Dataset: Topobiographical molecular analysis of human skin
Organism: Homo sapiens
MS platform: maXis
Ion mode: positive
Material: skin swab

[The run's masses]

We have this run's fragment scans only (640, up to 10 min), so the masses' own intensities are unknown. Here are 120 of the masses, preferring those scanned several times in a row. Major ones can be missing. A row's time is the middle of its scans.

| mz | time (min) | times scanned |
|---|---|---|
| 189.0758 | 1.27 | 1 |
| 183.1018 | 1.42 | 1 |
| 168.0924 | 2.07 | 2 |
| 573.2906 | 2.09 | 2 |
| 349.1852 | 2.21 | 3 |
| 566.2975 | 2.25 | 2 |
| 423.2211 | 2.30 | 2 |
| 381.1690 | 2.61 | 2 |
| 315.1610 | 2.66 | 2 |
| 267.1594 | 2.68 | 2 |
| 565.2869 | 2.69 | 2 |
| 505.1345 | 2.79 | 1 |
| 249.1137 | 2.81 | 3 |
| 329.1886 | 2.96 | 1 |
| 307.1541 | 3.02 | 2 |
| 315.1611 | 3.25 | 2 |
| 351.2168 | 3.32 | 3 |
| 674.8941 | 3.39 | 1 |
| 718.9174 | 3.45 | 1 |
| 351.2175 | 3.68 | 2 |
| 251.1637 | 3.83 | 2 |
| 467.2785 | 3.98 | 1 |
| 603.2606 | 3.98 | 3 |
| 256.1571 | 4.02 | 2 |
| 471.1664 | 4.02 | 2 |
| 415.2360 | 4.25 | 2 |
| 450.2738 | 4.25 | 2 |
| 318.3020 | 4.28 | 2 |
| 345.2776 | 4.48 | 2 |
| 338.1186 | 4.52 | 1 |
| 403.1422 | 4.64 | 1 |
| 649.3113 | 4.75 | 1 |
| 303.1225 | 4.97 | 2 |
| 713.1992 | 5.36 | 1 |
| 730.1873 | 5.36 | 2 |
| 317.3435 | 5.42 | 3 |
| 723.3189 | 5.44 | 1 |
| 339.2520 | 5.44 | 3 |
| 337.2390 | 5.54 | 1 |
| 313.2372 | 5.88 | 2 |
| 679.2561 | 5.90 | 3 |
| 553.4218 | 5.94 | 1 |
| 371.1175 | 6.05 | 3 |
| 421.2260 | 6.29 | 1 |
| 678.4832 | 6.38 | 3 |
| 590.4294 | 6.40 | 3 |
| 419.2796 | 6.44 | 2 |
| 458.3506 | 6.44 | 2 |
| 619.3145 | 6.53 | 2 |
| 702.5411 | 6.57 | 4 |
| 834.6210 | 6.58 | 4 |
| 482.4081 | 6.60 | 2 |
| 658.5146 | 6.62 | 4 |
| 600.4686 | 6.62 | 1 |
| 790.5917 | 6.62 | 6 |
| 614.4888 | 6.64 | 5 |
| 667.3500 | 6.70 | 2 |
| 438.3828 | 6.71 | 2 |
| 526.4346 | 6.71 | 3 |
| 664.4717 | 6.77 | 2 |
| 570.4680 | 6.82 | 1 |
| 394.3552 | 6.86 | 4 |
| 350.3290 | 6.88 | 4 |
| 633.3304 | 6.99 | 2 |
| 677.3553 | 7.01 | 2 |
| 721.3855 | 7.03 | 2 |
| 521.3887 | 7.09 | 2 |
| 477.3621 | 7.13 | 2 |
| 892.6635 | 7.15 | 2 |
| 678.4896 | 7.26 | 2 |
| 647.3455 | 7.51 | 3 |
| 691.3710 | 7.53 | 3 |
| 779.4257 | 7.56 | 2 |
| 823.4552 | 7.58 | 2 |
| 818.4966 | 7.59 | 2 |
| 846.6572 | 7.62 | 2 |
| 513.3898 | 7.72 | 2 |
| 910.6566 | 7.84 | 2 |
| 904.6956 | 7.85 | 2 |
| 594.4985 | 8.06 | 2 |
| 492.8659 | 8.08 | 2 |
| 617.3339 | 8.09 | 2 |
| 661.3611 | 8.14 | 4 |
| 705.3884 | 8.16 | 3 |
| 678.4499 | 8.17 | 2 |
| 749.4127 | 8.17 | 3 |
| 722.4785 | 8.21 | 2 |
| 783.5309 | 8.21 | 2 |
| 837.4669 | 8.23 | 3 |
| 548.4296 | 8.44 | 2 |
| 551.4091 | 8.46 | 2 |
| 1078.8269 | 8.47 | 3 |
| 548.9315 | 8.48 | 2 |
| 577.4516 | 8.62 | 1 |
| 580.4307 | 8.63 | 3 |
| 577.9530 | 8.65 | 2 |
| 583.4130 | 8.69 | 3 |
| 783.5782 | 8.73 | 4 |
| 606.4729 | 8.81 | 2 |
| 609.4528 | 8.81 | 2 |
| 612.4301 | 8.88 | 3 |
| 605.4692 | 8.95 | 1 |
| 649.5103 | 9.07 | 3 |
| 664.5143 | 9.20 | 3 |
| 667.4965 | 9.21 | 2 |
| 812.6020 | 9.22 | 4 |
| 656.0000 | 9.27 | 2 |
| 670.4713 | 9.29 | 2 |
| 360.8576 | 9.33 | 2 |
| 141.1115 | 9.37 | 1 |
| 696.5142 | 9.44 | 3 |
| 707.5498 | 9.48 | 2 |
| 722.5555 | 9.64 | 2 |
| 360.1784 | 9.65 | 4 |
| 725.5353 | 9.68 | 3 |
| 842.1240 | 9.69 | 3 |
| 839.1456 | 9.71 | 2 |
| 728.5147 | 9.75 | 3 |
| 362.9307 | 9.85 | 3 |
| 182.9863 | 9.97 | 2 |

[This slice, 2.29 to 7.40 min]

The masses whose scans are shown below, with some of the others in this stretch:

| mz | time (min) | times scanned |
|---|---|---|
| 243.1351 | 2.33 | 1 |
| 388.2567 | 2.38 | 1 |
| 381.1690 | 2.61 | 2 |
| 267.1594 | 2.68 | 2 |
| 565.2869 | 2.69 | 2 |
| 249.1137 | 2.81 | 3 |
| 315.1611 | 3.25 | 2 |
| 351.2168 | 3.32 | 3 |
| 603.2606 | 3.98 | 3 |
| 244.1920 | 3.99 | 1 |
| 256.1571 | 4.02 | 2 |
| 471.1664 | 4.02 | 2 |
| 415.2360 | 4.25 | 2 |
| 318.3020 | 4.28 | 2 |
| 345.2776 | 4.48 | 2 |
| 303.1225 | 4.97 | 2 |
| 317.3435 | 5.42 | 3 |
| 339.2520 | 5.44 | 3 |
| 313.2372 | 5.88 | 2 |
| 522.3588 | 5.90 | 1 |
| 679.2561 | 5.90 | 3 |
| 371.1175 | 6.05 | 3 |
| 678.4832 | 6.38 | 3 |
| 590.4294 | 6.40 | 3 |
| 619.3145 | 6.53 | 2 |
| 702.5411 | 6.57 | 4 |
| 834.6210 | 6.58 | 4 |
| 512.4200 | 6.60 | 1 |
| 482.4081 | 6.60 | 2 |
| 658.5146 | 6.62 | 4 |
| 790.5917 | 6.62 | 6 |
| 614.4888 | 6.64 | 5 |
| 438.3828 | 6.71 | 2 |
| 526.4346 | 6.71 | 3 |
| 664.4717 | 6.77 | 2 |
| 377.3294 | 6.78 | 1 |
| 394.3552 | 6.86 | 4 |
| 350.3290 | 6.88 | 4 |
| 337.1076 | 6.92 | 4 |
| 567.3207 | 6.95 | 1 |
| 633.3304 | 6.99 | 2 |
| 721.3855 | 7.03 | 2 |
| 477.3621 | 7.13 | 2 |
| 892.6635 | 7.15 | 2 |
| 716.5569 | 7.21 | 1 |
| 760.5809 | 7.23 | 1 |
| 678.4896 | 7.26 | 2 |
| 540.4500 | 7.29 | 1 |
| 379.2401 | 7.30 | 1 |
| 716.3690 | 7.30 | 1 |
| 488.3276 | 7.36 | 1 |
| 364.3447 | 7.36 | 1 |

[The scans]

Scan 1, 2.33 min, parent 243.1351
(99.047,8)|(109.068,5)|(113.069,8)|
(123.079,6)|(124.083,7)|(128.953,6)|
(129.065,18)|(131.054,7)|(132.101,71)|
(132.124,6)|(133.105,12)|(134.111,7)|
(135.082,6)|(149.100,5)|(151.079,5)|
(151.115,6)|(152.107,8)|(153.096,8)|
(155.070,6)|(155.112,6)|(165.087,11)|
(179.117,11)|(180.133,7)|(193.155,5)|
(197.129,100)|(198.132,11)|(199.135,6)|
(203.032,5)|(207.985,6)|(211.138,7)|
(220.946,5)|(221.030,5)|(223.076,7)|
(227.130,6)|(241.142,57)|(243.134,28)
Ion C11H19N2O4+, likely [M+H]+ of C11H18N2O4; structure open. Confidence 0.92. Likely class: Carboxylic acids and derivatives.
Ranked candidates for C11H18N2O4 [M+H]+:
- Pyroglutamylleucine, CC(C)CC(NC(=O)C1CCC(=O)N1)C(=O)O, p=29%
- PyroglutamylIsoleucine, CCC(C)C(NC(=O)C1CCC(=O)N1)C(=O)O, p=15%
- 2-[(5-oxopyrrolidine-2-carbonyl)amino]hexanoic acid, CCCCC(NC(=O)C1CCC(=O)N1)C(=O)O, p=4%
- other, p=52%
Assigned peaks:
- 113.069 = C5H9N2O+ (C6H10O3 lost)
- 123.079 = C8H11O+ (C3H8N2O3 lost)
- 129.065 = C5H9N2O2+ (C6H10O2 lost)
- 132.101 = C6H14NO2+ (C5H5NO2 lost)
- 152.107 = C9H14NO+ (C2H5NO3 lost)
- 155.070 = C8H11O3+ (C3H8N2O lost)
- 165.087 = C5H13N2O4+ (C6H6 lost)
- 179.117 = C10H15N2O+ (CH2O2 + H2O lost)
- 197.129 = C10H17N2O2+ (CH2O2 lost)
- 243.134 = C11H19N2O4+ (precursor)

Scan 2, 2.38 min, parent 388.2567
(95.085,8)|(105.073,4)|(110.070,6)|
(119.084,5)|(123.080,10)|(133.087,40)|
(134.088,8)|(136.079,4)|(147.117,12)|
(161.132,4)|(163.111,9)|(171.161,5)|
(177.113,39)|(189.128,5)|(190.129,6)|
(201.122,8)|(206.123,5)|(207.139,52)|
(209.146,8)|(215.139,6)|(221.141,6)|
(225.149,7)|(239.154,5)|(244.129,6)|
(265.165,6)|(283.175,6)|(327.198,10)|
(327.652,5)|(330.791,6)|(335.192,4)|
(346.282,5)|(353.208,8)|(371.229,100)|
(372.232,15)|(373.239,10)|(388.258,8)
The ion is C16H38NO9+. Confidence 1.00. Likely class: Organooxygen compounds.
Assigned peaks:
- 95.085 = C7H11+
- 119.084 = C9H11+
- 123.080 = C8H11O+
- 133.087 = C6H13O3+
- 147.117 = C11H15+
- 161.132 = C12H17+
- 163.111 = C11H15O+
- 189.128 = C13H17O+
- 207.139 = C13H19O2+
- 225.149 = C13H21O3+
- 283.175 = C12H27O7+ (C4H11NO2 lost)
- 327.198 = C14H31O8+ (C2H7NO lost)
- 371.229 = C16H35O9+ (NH3 lost)

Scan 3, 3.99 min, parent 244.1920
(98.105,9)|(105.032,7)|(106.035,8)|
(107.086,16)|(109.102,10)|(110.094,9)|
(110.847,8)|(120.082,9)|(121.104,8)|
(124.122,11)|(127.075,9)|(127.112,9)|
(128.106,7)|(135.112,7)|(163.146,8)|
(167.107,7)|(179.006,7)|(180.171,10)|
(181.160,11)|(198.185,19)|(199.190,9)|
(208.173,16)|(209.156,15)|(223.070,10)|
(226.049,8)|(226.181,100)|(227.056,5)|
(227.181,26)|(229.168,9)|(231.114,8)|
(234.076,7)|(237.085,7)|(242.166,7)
The ion is C13H26NO3+. Confidence 0.98.
Assigned peaks:
- 105.032 = C7H5O+
- 107.086 = C8H11+
- 109.102 = C8H13+ (C5H13NO3 lost)
- 110.094 = C7H12N+ (C6H14O3 lost)
- 127.075 = C7H11O2+ (C6H15NO lost)
- 127.112 = C8H15O+ (C5H11NO2 lost)
- 128.106 = C7H14NO+ (C6H12O2 lost)
- 163.146 = C12H19+
- 167.107 = C10H15O2+
- 198.185 = C12H24NO+ (CH2O2 lost)
- 226.181 = C13H24NO2+ (H2O lost)

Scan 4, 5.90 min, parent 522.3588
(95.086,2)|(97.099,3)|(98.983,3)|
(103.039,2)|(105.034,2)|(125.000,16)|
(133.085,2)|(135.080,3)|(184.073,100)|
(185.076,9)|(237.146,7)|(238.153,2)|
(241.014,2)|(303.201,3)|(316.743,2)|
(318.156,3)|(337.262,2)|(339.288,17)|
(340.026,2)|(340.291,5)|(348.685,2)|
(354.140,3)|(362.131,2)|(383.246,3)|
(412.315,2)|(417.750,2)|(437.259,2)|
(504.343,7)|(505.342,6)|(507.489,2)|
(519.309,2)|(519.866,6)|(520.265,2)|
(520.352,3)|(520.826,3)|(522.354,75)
The ion is C26H53NO7P+. Confidence 0.94. Likely class: Glycerophospholipids.
Assigned peaks:
- 125.000 = C2H6O4P+
- 237.146 = C14H21O3+
- 339.288 = C21H39O3+ (C5H14NO4P lost)
- 504.343 = C26H51NO6P+ (H2O lost)
- 522.354 = C26H53NO7P+ (precursor)

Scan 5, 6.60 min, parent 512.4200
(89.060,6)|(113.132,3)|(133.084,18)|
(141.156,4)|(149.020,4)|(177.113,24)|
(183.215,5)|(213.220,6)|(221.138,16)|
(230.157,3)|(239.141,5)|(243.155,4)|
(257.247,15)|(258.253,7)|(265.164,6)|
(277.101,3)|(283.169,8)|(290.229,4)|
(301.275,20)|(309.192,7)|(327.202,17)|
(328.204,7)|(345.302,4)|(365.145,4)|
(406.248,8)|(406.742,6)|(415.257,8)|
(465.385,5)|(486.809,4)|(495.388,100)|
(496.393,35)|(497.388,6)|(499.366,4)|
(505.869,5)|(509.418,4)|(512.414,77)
Ion C26H58NO8+, likely [M+NH4]+ of C26H54O8; structure open. Confidence 0.95. Likely class: Organooxygen compounds.
Ranked candidates for C26H54O8 [M+NH4]+:
- Dodecylheptaglycol, CCCCCCCCCCCCOCCOCCOCCOCCOCCOCCOCCO, p=42%
- other, p=58%
Assigned peaks:
- 89.060 = C4H9O2+
- 133.084 = C6H13O3+
- 177.113 = C8H17O4+
- 213.220 = C14H29O+
- 221.138 = C10H21O5+
- 257.247 = C16H33O2+
- 265.164 = C12H25O6+
- 327.202 = C14H31O8+ (C12H27N lost)
- 495.388 = C26H55O8+ (NH3 lost)
- 512.414 = C26H58NO8+ (precursor)

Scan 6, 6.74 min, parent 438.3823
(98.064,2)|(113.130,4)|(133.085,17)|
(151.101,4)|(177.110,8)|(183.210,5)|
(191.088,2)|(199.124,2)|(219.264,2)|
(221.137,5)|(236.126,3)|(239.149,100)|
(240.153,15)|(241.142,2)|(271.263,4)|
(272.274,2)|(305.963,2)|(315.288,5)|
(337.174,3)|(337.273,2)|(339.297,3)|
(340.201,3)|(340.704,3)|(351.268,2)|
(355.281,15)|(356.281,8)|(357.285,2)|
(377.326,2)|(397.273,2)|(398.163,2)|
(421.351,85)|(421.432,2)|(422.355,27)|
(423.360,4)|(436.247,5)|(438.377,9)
Best ion formula, uncertain: C23H52NO6+. A better scan would help confirm this. Confidence 0.56.
Assigned peaks:
- 113.130 = C8H17+
- 183.210 = C13H27+
- 239.149 = C10H23O6+ (C13H29N lost)
- 421.351 = C23H49O6+ (NH3 lost)
- 438.377 = C23H52NO6+ (precursor)

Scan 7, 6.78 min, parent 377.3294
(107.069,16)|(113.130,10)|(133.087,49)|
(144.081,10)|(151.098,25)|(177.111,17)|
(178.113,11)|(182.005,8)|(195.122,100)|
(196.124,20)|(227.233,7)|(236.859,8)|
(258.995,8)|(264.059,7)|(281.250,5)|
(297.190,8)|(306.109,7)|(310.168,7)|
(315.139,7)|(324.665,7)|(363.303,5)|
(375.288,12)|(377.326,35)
Best ion formula, uncertain: C21H45O5+. Confidence 0.70.
Ranked candidates for C21H44O5 [M+H]+:
- 2-[2-[2-(2-tridecoxyethoxy)ethoxy]ethoxy]ethanol, CCCCCCCCCCCCCOCCOCCOCCOCCO, p=35%
- other, p=65%
Assigned peaks:
- 107.069 = C4H11O3+
- 113.130 = C8H17+
- 151.098 = C6H15O4+
- 195.122 = C8H19O5+ (C13H26 lost)
- 227.233 = C15H31O+ (C6H14O4 lost)
- 377.326 = C21H45O5+ (precursor)

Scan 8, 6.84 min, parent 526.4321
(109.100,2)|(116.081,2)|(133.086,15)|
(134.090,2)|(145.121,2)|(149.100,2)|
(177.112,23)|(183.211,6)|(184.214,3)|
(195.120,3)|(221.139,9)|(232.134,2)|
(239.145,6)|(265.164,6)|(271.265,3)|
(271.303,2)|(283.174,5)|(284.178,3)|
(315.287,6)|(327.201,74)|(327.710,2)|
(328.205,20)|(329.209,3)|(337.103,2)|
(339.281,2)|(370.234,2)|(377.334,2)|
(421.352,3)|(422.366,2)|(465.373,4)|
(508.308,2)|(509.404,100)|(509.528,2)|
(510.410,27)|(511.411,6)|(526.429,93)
Ion C27H60NO8+, likely [M+NH4]+ of C27H56O8; structure open. Confidence 0.88. Likely class: Organooxygen compounds.
Ranked candidates for C27H56O8 [M+NH4]+:
- CCCCCCCCCCCCCOCCOCCOCCOCCOCCOCCOCCO, p=22%
- CC(C)CCCCCCCCCCOCCOCCOCCOCCOCCOCCOCCO, p=16%
- other, p=62%
Assigned peaks:
- 183.211 = C13H27+
- 239.145 = C10H23O6+
- 265.164 = C12H25O6+
- 283.174 = C12H27O7+
- 327.201 = C14H31O8+ (C13H29N lost)
- 465.373 = C25H53O7+ (C2H7NO lost)
- 509.404 = C27H57O8+ (NH3 lost)
- 526.429 = C27H60NO8+ (precursor)

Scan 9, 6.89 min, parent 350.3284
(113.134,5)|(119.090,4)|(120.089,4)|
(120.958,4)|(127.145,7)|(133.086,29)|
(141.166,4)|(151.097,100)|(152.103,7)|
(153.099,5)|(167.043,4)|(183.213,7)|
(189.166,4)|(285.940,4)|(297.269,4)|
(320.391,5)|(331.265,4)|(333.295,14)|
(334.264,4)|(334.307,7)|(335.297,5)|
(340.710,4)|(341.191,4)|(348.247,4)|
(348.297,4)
Ion C19H44NO4+, likely [M+NH4]+ of C19H40O4; structure open. A better scan would help confirm this. Confidence 0.77.
Assigned peaks:
- 151.097 = C6H15O4+ (C13H29N lost)
- 333.295 = C19H41O4+ (NH3 lost)

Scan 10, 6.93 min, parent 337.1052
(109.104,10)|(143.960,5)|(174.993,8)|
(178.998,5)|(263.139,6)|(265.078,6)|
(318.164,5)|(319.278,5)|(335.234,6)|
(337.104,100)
The ion is C18H18NaO5+. Another ion of the same compound would help confirm this.

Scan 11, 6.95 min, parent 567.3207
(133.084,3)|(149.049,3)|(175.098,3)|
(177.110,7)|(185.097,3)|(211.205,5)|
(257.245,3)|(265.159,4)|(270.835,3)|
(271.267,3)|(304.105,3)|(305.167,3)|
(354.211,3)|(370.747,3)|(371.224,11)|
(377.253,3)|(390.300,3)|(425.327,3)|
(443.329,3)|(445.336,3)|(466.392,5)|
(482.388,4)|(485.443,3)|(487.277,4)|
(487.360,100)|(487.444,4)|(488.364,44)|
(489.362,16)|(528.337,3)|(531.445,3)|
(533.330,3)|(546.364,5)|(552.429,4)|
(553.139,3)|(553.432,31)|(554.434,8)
Tentatively CCCCCCCCCCCCCOCCOCCOCCOCCOCCOCCOS(=O)(=O)O or a related isomer (C25H52O10S, [M+Na]+). Confidence 0.61. Likely class: Organic sulfuric acids and derivatives.
Assigned peaks:
- 177.110 = C8H17O4+
- 211.205 = C14H27O+
- 487.360 = C25H52NaO7+ (SO3 lost)

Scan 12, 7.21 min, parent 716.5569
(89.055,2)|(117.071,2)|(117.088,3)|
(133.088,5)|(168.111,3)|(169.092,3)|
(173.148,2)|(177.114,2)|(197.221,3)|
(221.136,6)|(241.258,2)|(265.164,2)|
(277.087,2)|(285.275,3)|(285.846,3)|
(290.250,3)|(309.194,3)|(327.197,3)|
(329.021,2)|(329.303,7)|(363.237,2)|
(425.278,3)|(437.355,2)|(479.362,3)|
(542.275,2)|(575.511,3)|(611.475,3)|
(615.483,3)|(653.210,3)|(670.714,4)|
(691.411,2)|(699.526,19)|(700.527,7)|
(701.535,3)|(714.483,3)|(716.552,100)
Best ion formula, uncertain: C36H78NO12+. A better scan would help confirm this.

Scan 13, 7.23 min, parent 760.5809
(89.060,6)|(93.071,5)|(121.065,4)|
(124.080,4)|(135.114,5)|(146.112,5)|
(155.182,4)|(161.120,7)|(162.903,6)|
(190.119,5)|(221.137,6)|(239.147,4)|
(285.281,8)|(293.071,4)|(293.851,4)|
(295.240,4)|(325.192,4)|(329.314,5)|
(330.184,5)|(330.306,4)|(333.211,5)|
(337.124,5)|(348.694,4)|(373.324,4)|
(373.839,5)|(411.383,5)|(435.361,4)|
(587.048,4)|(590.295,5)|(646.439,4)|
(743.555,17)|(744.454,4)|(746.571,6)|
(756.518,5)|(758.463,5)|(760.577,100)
Best ion formula, uncertain: C38H82NO13+. A better scan would help confirm this.

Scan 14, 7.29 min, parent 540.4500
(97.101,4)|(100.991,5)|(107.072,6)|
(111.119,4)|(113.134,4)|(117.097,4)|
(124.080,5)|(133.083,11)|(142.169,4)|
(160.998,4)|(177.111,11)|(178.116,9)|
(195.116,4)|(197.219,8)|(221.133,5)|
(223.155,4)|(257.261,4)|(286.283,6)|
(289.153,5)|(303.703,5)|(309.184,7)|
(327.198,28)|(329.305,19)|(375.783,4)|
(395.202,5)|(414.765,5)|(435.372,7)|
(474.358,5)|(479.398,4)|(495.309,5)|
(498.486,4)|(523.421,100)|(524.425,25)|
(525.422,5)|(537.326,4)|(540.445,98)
Best ion formula, uncertain: C28H62NO8+. A better scan would help confirm this. Confidence 0.71.
Ranked candidates for C28H58O8 [M+NH4]+:
- CCCCCCCCCCCCCCOCCOCCOCCOCCOCCOCCOCCO, p=32%
- other, p=68%
Assigned peaks:
- 97.101 = C7H13+
- 195.116 = C15H15+
- 327.198 = C14H31O8+
- 523.421 = C28H59O8+ (NH3 lost)
- 540.445 = C28H62NO8+ (precursor)

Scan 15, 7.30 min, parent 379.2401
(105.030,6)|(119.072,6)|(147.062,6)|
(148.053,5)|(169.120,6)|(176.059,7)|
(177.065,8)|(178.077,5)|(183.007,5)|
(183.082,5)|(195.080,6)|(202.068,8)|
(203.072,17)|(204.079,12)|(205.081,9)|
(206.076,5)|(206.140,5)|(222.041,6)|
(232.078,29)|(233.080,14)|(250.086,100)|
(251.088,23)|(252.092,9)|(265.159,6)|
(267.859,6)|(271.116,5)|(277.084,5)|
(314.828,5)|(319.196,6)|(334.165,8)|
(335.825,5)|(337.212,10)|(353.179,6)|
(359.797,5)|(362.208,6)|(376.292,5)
[M+NH4]+ of C24H27NO2; best candidate, uncertain: Octocrylene, CCCCC(CC)COC(=O)C(C#N)=C(c1ccccc1)c1ccccc1. Confidence 0.52. Likely class: Benzene and substituted derivatives.
Ranked candidates for C24H27NO2 [M+NH4]+:
- Octocrylene, CCCCC(CC)COC(=O)C(C#N)=C(c1ccccc1)c1ccccc1, p=52%
- other, p=48%
Assigned peaks:
- 169.120 = C10H17O2+
- 177.065 = C9H9N2O2+
- 195.080 = C14H11O+ (C10H20N2O lost)
- 204.079 = C15H10N+ (C9H21NO2 lost)
- 250.086 = C16H12NO2+ (C8H19N lost)
- 265.159 = C19H21O+ (C5H10N2O lost)
- 337.212 = C23H29O2+ (CH2N2 lost)
- 362.208 = C24H28NO2+ (NH3 lost)

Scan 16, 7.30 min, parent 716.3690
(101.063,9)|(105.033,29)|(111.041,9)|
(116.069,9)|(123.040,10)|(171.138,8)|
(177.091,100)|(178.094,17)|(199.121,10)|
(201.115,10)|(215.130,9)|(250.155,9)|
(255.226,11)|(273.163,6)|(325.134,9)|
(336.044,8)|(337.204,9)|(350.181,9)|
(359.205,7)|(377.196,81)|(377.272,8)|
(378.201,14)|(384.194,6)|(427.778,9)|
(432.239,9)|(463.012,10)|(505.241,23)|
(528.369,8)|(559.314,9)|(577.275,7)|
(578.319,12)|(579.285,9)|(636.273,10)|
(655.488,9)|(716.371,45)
Best ion formula, uncertain: C38H54NO12+. Another ion of the same compound would help confirm this. Confidence 0.70.
Assigned peaks:
- 105.033 = C7H5O+
- 171.138 = C10H19O2+
- 177.091 = C11H13O2+
- 273.163 = C21H21+
- 350.181 = C15H28NO8+
- 359.205 = C18H31O7+
- 377.196 = C21H29O6+
- 384.194 = C26H26NO2+
- 505.241 = C27H37O9+
- 528.369 = C32H50NO5+ (C6H4O7 lost)
- 559.314 = C28H47O11+ (C10H7NO lost)
- 578.319 = C27H48NO12+ (C11H6 lost)
- 636.273 = C35H42NO10+

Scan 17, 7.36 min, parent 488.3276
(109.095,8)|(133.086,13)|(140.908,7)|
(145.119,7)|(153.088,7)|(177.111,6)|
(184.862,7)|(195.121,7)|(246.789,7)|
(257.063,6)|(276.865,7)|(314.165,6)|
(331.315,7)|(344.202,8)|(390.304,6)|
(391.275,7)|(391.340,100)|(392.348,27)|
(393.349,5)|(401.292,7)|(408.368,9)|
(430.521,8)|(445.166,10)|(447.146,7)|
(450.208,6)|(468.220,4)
Tentatively CCCCCCCCCCCCCCOCCOCCOCCOCCOS(=O)(=O)O or a related isomer (C22H46O8S, [M+NH4]+). Confidence 0.53. Likely class: Organic sulfuric acids and derivatives. A better scan would help confirm this.
Assigned peaks:
- 133.086 = C6H13O3+
- 153.088 = C9H13O2+
- 177.111 = C8H17O4+
- 331.315 = C20H43O3+ (C2H7NO5S lost)
- 390.304 = C21H44NO3S+
- 391.340 = C22H47O5+ (H3NO3S lost)
- 401.292 = C22H41O6+

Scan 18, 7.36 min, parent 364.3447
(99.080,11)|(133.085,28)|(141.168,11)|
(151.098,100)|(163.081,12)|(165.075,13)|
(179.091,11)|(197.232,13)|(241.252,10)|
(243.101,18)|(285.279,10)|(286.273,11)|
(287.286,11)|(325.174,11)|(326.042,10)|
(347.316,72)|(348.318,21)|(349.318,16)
The ion is C20H46NO4+. A better scan would help confirm this.

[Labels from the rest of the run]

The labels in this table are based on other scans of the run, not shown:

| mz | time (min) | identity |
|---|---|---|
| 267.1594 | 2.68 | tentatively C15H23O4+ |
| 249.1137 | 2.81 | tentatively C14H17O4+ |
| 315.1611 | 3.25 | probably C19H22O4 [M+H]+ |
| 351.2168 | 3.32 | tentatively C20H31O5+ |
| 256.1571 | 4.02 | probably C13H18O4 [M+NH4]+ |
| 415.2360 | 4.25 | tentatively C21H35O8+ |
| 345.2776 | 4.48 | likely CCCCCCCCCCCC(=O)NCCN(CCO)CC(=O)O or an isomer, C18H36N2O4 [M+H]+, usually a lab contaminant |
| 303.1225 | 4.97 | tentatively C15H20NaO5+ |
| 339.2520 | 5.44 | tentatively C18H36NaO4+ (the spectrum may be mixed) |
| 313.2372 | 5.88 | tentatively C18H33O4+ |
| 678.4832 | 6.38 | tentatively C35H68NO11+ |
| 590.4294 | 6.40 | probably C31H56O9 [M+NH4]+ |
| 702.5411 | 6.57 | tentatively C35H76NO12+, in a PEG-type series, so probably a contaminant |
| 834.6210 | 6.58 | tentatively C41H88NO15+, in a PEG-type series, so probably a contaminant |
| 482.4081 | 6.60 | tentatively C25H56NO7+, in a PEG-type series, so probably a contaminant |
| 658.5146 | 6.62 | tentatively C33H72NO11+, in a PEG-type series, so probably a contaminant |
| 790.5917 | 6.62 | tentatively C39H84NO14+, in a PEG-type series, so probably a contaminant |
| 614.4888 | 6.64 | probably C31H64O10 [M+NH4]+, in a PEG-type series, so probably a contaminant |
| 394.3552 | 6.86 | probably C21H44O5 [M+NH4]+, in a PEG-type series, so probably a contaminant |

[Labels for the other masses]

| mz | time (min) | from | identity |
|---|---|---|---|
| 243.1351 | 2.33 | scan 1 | probably C11H18N2O4 [M+H]+ |
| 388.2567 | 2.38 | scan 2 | C16H38NO9+ |
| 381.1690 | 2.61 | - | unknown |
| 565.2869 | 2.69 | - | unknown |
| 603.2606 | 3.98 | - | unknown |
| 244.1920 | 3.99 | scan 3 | C13H26NO3+ |
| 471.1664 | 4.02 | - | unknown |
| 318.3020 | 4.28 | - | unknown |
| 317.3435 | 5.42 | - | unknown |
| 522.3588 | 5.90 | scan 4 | C26H53NO7P+ |
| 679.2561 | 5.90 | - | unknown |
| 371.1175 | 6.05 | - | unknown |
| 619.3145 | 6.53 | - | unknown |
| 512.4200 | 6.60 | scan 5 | probably C26H54O8 [M+NH4]+ |
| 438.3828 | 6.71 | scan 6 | tentatively C23H52NO6+, in a PEG-type series, so probably a contaminant |
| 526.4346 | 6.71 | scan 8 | probably C27H56O8 [M+NH4]+, in a PEG-type series, so probably a contaminant |
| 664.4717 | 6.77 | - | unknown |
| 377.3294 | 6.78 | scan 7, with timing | probably [M+H]+ of the molecule that gives 394.3552 (C21H44O5), in a PEG-type series, so probably a contaminant |
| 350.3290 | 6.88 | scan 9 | probably C19H40O4 [M+NH4]+, in a PEG-type series, so probably a contaminant |
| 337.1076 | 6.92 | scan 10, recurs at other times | probably C18H18NaO5+ (perhaps background, or a peak's tail) |
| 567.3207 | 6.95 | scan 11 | tentatively CCCCCCCCCCCCCOCCOCCOCCOCCOCCOCCOS(=O)(=O)O or an isomer, C25H52O10S [M+Na]+, usually a lab contaminant |
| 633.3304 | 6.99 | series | likely a PEG-type polymer or detergent, in a series 44.026 Da apart in neutral mass |
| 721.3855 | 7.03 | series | likely a PEG-type polymer or detergent, in a series 44.026 Da apart in neutral mass |
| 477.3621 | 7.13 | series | likely a PEG-type polymer or detergent, in a series 44.026 Da apart in neutral mass |
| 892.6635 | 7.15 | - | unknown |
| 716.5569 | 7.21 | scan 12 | tentatively C36H78NO12+ |
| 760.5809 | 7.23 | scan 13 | tentatively C38H82NO13+ |
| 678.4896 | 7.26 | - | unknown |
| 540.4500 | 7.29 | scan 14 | tentatively C28H62NO8+ |
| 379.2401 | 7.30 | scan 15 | tentatively Octocrylene, C24H27NO2 [M+NH4]+, usually a lab contaminant |
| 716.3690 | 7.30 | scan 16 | tentatively C38H54NO12+ |
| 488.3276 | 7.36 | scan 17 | tentatively CCCCCCCCCCCCCCOCCOCCOCCOCCOS(=O)(=O)O or an isomer, C22H46O8S [M+NH4]+, usually a lab contaminant |
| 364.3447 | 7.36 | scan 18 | probably C20H46NO4+ |

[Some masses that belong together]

- At 6.86 min, 2 masses probably come from one molecule, C21H44O5, in a PEG-type series, so probably a contaminant: 394.3552 [M+NH4]+ and 377.3294 [M+H]+.